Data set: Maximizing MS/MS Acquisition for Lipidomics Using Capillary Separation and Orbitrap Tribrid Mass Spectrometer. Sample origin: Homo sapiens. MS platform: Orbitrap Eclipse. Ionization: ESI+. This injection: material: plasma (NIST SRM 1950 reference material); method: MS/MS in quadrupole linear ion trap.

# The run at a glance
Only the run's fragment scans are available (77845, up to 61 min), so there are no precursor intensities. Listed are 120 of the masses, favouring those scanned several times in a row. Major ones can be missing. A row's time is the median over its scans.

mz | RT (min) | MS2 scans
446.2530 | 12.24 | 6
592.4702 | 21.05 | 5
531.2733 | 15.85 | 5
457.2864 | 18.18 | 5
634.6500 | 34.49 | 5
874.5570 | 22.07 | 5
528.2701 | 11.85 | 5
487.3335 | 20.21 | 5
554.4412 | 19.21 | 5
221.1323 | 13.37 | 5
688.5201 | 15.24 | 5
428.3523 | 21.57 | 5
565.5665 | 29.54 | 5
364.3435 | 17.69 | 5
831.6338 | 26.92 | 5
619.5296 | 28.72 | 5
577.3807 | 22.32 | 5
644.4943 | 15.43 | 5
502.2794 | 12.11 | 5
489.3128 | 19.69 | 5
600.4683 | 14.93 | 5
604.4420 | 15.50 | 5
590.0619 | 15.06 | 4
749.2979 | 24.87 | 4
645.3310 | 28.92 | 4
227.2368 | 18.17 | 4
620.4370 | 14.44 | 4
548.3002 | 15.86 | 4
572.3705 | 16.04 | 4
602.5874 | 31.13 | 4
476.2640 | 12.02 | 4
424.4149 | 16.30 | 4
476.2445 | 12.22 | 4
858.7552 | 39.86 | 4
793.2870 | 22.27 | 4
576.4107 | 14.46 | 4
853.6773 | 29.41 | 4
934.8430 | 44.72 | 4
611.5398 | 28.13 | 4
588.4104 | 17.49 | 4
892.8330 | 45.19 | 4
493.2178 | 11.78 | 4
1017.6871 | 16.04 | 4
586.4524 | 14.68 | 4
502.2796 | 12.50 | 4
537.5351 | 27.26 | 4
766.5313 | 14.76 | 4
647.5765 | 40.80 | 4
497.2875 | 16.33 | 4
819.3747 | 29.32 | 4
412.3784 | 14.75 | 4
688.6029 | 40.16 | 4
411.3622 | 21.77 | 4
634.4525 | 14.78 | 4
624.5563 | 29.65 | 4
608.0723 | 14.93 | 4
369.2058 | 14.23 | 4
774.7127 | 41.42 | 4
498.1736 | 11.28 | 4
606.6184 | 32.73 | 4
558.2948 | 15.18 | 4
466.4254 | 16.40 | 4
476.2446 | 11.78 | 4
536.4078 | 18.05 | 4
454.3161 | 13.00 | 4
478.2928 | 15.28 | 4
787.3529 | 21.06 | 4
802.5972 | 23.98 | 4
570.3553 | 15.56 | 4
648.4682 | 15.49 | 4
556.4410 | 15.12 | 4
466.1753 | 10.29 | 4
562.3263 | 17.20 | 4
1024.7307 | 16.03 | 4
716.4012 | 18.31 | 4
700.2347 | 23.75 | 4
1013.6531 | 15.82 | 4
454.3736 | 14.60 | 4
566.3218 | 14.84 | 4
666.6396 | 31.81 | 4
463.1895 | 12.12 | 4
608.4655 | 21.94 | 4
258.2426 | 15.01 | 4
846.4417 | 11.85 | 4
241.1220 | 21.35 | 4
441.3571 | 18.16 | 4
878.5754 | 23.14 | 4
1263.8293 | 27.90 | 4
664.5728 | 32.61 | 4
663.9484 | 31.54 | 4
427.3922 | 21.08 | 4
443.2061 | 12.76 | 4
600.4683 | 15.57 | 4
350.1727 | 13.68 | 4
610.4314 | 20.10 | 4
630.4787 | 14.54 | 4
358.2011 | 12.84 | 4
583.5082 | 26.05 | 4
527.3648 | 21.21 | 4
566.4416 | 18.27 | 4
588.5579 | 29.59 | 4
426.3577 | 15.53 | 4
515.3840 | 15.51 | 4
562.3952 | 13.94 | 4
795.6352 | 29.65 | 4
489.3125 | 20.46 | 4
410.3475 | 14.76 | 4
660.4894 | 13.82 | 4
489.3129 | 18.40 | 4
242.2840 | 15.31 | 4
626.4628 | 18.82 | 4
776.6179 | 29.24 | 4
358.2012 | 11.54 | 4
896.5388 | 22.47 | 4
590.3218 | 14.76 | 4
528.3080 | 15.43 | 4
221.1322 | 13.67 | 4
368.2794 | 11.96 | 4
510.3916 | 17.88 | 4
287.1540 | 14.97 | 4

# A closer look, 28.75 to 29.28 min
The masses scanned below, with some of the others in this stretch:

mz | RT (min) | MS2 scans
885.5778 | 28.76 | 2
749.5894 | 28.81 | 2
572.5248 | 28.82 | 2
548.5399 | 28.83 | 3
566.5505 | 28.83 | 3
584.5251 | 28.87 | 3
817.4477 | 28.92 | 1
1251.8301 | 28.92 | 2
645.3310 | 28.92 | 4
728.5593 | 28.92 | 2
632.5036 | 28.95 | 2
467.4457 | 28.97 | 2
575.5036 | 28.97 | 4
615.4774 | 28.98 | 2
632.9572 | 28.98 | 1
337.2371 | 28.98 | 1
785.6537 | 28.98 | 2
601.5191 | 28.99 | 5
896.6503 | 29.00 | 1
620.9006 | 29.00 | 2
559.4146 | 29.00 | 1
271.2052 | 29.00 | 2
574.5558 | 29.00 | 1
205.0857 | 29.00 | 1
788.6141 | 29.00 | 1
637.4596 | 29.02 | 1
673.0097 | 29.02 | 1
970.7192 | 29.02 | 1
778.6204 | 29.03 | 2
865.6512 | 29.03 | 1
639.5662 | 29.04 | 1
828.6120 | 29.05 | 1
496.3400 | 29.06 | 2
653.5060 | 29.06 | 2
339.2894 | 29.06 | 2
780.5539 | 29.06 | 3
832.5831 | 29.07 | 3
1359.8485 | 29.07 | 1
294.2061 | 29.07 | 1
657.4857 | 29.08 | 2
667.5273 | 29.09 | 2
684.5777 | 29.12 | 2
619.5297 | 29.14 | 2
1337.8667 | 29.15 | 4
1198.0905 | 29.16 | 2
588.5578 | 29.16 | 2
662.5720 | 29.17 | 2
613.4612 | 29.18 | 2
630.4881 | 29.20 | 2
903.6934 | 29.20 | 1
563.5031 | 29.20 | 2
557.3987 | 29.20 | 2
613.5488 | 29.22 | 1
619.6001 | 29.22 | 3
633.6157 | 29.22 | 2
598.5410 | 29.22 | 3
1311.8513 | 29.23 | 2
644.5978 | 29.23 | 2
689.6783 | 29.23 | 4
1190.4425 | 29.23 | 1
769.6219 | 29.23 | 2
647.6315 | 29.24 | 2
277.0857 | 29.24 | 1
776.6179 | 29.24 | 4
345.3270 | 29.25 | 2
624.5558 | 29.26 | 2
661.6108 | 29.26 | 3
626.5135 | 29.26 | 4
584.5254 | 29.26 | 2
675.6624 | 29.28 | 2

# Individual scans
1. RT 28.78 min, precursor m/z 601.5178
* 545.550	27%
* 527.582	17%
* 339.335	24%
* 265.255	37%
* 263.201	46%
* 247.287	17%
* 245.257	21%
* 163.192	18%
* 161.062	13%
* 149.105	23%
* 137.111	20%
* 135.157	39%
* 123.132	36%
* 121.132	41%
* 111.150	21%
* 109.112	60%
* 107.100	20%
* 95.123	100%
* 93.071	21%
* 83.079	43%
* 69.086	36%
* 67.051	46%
Ion formula probably C39H69O4+. This scan alone may not settle the call.

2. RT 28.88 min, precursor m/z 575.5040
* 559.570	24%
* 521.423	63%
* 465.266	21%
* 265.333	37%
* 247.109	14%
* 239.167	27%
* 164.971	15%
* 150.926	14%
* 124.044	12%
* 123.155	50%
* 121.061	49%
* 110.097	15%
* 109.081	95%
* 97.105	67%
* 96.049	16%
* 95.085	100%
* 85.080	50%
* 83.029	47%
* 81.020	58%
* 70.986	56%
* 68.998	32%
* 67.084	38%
The ion is C37H67O4+. This scan alone may not settle the call. Some main peaks are unassigned, so the spectrum may be mixed.

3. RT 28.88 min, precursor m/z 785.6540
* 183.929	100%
Ion formula probably C45H90N2O6P+. Some main peaks are unassigned, so the spectrum may be mixed.

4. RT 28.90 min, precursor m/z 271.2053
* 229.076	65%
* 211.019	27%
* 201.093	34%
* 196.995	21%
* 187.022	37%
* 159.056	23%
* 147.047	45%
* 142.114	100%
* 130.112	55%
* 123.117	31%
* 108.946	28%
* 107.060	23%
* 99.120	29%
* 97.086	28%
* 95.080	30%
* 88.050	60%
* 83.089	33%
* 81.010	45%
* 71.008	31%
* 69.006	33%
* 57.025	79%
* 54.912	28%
No annotation.

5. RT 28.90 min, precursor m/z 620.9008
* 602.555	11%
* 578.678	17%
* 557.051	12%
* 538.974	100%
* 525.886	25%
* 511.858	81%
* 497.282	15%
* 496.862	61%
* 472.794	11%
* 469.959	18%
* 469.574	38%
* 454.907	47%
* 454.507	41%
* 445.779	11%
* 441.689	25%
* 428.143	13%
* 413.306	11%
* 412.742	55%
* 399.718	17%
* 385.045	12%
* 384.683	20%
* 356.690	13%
Reads as inorganic or metal-containing ion.

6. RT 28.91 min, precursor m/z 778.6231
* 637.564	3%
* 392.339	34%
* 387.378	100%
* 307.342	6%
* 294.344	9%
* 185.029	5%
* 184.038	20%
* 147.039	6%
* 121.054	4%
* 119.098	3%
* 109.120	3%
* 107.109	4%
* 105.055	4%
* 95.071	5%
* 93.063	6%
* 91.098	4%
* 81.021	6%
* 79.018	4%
Ion formula probably C43H87NO8P+. What was isolated is the M+2 isotope of that ion.

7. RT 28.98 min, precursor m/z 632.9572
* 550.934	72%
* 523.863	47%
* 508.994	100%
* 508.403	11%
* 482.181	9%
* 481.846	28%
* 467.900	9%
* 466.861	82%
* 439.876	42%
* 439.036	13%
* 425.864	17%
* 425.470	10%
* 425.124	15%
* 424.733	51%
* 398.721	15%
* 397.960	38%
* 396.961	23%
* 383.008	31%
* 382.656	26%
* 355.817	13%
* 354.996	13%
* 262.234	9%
Reads as inorganic or metal-containing ion.

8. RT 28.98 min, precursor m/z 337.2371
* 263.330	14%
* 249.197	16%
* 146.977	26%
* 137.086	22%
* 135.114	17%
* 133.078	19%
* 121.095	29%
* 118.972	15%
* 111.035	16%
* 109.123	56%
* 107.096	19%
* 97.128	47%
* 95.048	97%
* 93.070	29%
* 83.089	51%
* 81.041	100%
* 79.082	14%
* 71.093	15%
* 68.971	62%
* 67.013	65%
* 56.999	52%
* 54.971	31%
Ion formula probably C20H33O4+. Some main peaks are unassigned, so the spectrum may be mixed.

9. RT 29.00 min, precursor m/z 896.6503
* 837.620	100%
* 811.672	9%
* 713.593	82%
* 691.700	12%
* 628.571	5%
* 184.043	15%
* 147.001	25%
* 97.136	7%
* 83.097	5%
Ion formula probably C52H92NNaO7P+. This scan alone may not settle the call.

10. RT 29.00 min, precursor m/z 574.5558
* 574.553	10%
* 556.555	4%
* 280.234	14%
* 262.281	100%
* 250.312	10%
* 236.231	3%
The ion is C38H72NO2+. This scan alone may not settle the call. Some main peaks are unassigned, so the spectrum may be mixed.

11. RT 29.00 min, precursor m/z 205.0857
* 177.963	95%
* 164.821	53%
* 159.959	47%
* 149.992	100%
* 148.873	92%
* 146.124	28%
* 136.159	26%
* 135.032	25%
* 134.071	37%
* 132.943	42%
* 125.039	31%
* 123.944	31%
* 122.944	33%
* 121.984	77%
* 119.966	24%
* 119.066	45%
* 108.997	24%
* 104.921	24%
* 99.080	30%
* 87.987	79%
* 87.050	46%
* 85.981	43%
Unassigned.

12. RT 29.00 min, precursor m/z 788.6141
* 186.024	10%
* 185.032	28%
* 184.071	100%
Ion formula probably C44H87NO8P+.

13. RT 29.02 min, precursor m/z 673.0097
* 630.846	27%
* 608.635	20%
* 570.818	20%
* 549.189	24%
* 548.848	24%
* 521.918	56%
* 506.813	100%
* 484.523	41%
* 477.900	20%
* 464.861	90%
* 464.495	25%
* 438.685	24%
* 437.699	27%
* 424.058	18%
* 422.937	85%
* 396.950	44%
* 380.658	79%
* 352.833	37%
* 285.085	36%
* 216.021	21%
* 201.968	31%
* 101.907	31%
Reads as inorganic or metal-containing ion.

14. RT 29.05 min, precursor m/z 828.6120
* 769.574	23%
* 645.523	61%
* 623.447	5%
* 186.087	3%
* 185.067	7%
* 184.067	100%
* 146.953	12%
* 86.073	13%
Ion formula probably C46H87NO9P+.

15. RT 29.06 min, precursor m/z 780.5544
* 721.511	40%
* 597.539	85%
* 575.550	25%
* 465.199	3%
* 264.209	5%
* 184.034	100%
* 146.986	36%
The ion is C44H79NO8P+. This scan alone may not settle the call.

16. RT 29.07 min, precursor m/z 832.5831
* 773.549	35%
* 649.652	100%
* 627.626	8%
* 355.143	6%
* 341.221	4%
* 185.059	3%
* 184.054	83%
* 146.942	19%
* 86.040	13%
The ion is C46H84NNaO8P+. This scan alone may not settle the call.

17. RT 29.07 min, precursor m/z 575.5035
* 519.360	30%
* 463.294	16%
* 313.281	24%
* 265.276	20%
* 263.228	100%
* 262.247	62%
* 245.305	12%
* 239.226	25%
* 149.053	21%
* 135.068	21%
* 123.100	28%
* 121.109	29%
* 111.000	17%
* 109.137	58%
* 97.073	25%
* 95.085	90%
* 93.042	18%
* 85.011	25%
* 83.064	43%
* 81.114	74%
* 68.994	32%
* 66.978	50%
The ion is C37H67O4+. This scan alone may not settle the call.

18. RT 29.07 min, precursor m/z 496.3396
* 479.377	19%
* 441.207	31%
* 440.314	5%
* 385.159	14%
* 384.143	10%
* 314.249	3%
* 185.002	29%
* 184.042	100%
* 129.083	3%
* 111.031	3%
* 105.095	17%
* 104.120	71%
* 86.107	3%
Ion formula probably C24H51NO7P+. Some main peaks are unassigned, so the spectrum may be mixed.

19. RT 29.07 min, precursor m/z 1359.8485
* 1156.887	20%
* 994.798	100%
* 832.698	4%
Ion formula probably C68H124N2NaO23+. This ion alone may not settle the call.

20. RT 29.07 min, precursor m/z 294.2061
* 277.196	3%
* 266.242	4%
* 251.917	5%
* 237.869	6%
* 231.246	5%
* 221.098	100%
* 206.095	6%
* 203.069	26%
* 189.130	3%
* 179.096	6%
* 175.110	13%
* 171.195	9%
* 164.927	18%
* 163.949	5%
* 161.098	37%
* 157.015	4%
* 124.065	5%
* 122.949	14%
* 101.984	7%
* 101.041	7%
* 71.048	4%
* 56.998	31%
Ion formula probably C17H28NO3+. Some main peaks are unassigned, so the spectrum may be mixed.

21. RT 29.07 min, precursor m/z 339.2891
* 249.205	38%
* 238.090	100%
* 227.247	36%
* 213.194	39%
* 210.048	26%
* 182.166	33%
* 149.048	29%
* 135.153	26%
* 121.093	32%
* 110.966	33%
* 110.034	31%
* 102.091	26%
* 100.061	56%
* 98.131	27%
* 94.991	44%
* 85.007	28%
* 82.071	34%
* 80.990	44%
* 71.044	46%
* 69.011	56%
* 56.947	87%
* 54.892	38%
Unassigned.

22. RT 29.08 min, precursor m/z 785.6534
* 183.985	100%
Ion formula probably C45H90N2O6P+. Some main peaks are unassigned, so the spectrum may be mixed.

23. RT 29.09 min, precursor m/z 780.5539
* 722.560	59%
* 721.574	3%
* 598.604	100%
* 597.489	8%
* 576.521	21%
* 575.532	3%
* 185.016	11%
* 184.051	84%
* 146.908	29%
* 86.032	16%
A weak lead: PC 36:5, C44H78NO8P, [M+H]+. This scan alone may not settle the call.
Peaks:
- 598.604: C42H78O+•
- 722.560: C43H79O6P+•

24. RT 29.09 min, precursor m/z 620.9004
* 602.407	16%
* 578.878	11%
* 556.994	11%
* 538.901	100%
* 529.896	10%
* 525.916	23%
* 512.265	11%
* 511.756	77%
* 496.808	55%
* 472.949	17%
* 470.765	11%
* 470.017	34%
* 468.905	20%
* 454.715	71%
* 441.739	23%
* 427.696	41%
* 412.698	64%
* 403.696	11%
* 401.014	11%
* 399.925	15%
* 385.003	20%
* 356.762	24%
Reads as inorganic or metal-containing ion.

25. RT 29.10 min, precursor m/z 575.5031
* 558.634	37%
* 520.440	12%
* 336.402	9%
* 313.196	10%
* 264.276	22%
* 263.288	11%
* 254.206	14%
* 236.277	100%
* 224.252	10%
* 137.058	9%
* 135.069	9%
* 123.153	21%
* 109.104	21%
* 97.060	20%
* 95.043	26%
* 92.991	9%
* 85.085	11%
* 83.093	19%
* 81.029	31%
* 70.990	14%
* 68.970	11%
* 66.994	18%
The ion is C37H67O4+. This scan alone may not settle the call. Some main peaks are unassigned, so the spectrum may be mixed.

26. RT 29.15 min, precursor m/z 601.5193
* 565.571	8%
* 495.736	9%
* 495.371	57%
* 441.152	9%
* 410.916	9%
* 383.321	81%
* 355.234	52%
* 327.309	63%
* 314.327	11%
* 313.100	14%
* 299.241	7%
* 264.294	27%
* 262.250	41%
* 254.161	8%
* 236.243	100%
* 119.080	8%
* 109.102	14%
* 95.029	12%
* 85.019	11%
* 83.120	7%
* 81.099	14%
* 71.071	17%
The ion is C39H69O4+. This scan alone may not settle the call. Some main peaks are unassigned, so the spectrum may be mixed.

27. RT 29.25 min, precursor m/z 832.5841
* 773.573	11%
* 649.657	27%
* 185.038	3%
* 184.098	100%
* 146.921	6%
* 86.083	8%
C46H84NNaO8P+; most likely C46H84NO8P as [M+Na]+. No structure assigned. This scan alone may not settle the call.

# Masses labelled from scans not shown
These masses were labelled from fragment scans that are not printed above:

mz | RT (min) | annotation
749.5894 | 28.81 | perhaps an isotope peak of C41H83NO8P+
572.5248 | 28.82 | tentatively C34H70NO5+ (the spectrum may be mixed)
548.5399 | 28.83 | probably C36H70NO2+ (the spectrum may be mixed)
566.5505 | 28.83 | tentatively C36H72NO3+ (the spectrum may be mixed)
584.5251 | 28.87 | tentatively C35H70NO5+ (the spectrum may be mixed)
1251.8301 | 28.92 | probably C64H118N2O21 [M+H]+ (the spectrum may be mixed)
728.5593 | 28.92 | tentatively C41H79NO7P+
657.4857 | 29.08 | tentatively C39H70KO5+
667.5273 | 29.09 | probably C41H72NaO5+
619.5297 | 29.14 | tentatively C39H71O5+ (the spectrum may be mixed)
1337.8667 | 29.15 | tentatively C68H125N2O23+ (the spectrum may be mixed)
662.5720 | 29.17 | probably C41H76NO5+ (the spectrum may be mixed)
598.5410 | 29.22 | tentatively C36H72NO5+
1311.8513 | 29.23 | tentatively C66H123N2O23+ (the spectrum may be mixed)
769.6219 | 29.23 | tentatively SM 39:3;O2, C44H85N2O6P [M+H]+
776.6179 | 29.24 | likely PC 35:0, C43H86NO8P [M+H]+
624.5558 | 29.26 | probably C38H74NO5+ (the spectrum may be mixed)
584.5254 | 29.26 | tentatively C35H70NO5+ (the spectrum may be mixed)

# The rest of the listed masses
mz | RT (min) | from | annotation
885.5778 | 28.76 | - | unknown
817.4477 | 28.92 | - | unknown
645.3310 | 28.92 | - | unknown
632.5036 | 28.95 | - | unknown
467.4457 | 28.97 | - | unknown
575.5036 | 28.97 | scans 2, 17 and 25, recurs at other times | probably C37H67O4+ (the spectrum may be mixed) (perhaps background, or a peak's tail)
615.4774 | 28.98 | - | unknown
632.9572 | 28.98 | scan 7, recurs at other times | probably an inorganic or metal-containing ion (perhaps background, or a peak's tail)
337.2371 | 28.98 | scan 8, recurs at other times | tentatively C20H33O4+ (the spectrum may be mixed) (perhaps background, or a peak's tail)
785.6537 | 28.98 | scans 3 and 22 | tentatively C45H90N2O6P+ (the spectrum may be mixed)
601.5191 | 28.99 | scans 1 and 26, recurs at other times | tentatively C39H69O4+ (perhaps background, or a peak's tail)
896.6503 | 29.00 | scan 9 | tentatively C52H92NNaO7P+
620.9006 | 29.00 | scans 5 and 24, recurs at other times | probably an inorganic or metal-containing ion (perhaps background, or a peak's tail)
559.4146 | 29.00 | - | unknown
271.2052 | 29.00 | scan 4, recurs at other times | unknown (perhaps background, or a peak's tail)
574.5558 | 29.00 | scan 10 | probably C38H72NO2+ (the spectrum may be mixed)
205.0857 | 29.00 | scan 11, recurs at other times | unknown (perhaps background, or a peak's tail)
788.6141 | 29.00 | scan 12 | tentatively C44H87NO8P+
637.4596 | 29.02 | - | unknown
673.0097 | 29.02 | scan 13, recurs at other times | probably an inorganic or metal-containing ion (perhaps background, or a peak's tail)
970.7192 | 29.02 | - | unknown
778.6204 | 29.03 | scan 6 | perhaps an isotope peak of C43H87NO8P+
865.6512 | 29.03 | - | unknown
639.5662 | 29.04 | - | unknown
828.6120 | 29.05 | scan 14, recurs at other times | tentatively C46H87NO9P+ (perhaps background, or a peak's tail)
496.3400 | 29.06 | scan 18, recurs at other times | tentatively C24H51NO7P+ (the spectrum may be mixed) (perhaps background, or a peak's tail)
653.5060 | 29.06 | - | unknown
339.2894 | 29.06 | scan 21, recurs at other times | unknown (perhaps background, or a peak's tail)
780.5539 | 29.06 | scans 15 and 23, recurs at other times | tentatively PC 36:5, C44H78NO8P [M+H]+ (perhaps background, or a peak's tail)
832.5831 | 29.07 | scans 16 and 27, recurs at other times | probably C46H84NO8P [M+Na]+ (perhaps background, or a peak's tail)
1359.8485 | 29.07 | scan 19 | tentatively C68H124N2NaO23+
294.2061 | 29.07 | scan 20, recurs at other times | tentatively C17H28NO3+ (the spectrum may be mixed) (perhaps background, or a peak's tail)
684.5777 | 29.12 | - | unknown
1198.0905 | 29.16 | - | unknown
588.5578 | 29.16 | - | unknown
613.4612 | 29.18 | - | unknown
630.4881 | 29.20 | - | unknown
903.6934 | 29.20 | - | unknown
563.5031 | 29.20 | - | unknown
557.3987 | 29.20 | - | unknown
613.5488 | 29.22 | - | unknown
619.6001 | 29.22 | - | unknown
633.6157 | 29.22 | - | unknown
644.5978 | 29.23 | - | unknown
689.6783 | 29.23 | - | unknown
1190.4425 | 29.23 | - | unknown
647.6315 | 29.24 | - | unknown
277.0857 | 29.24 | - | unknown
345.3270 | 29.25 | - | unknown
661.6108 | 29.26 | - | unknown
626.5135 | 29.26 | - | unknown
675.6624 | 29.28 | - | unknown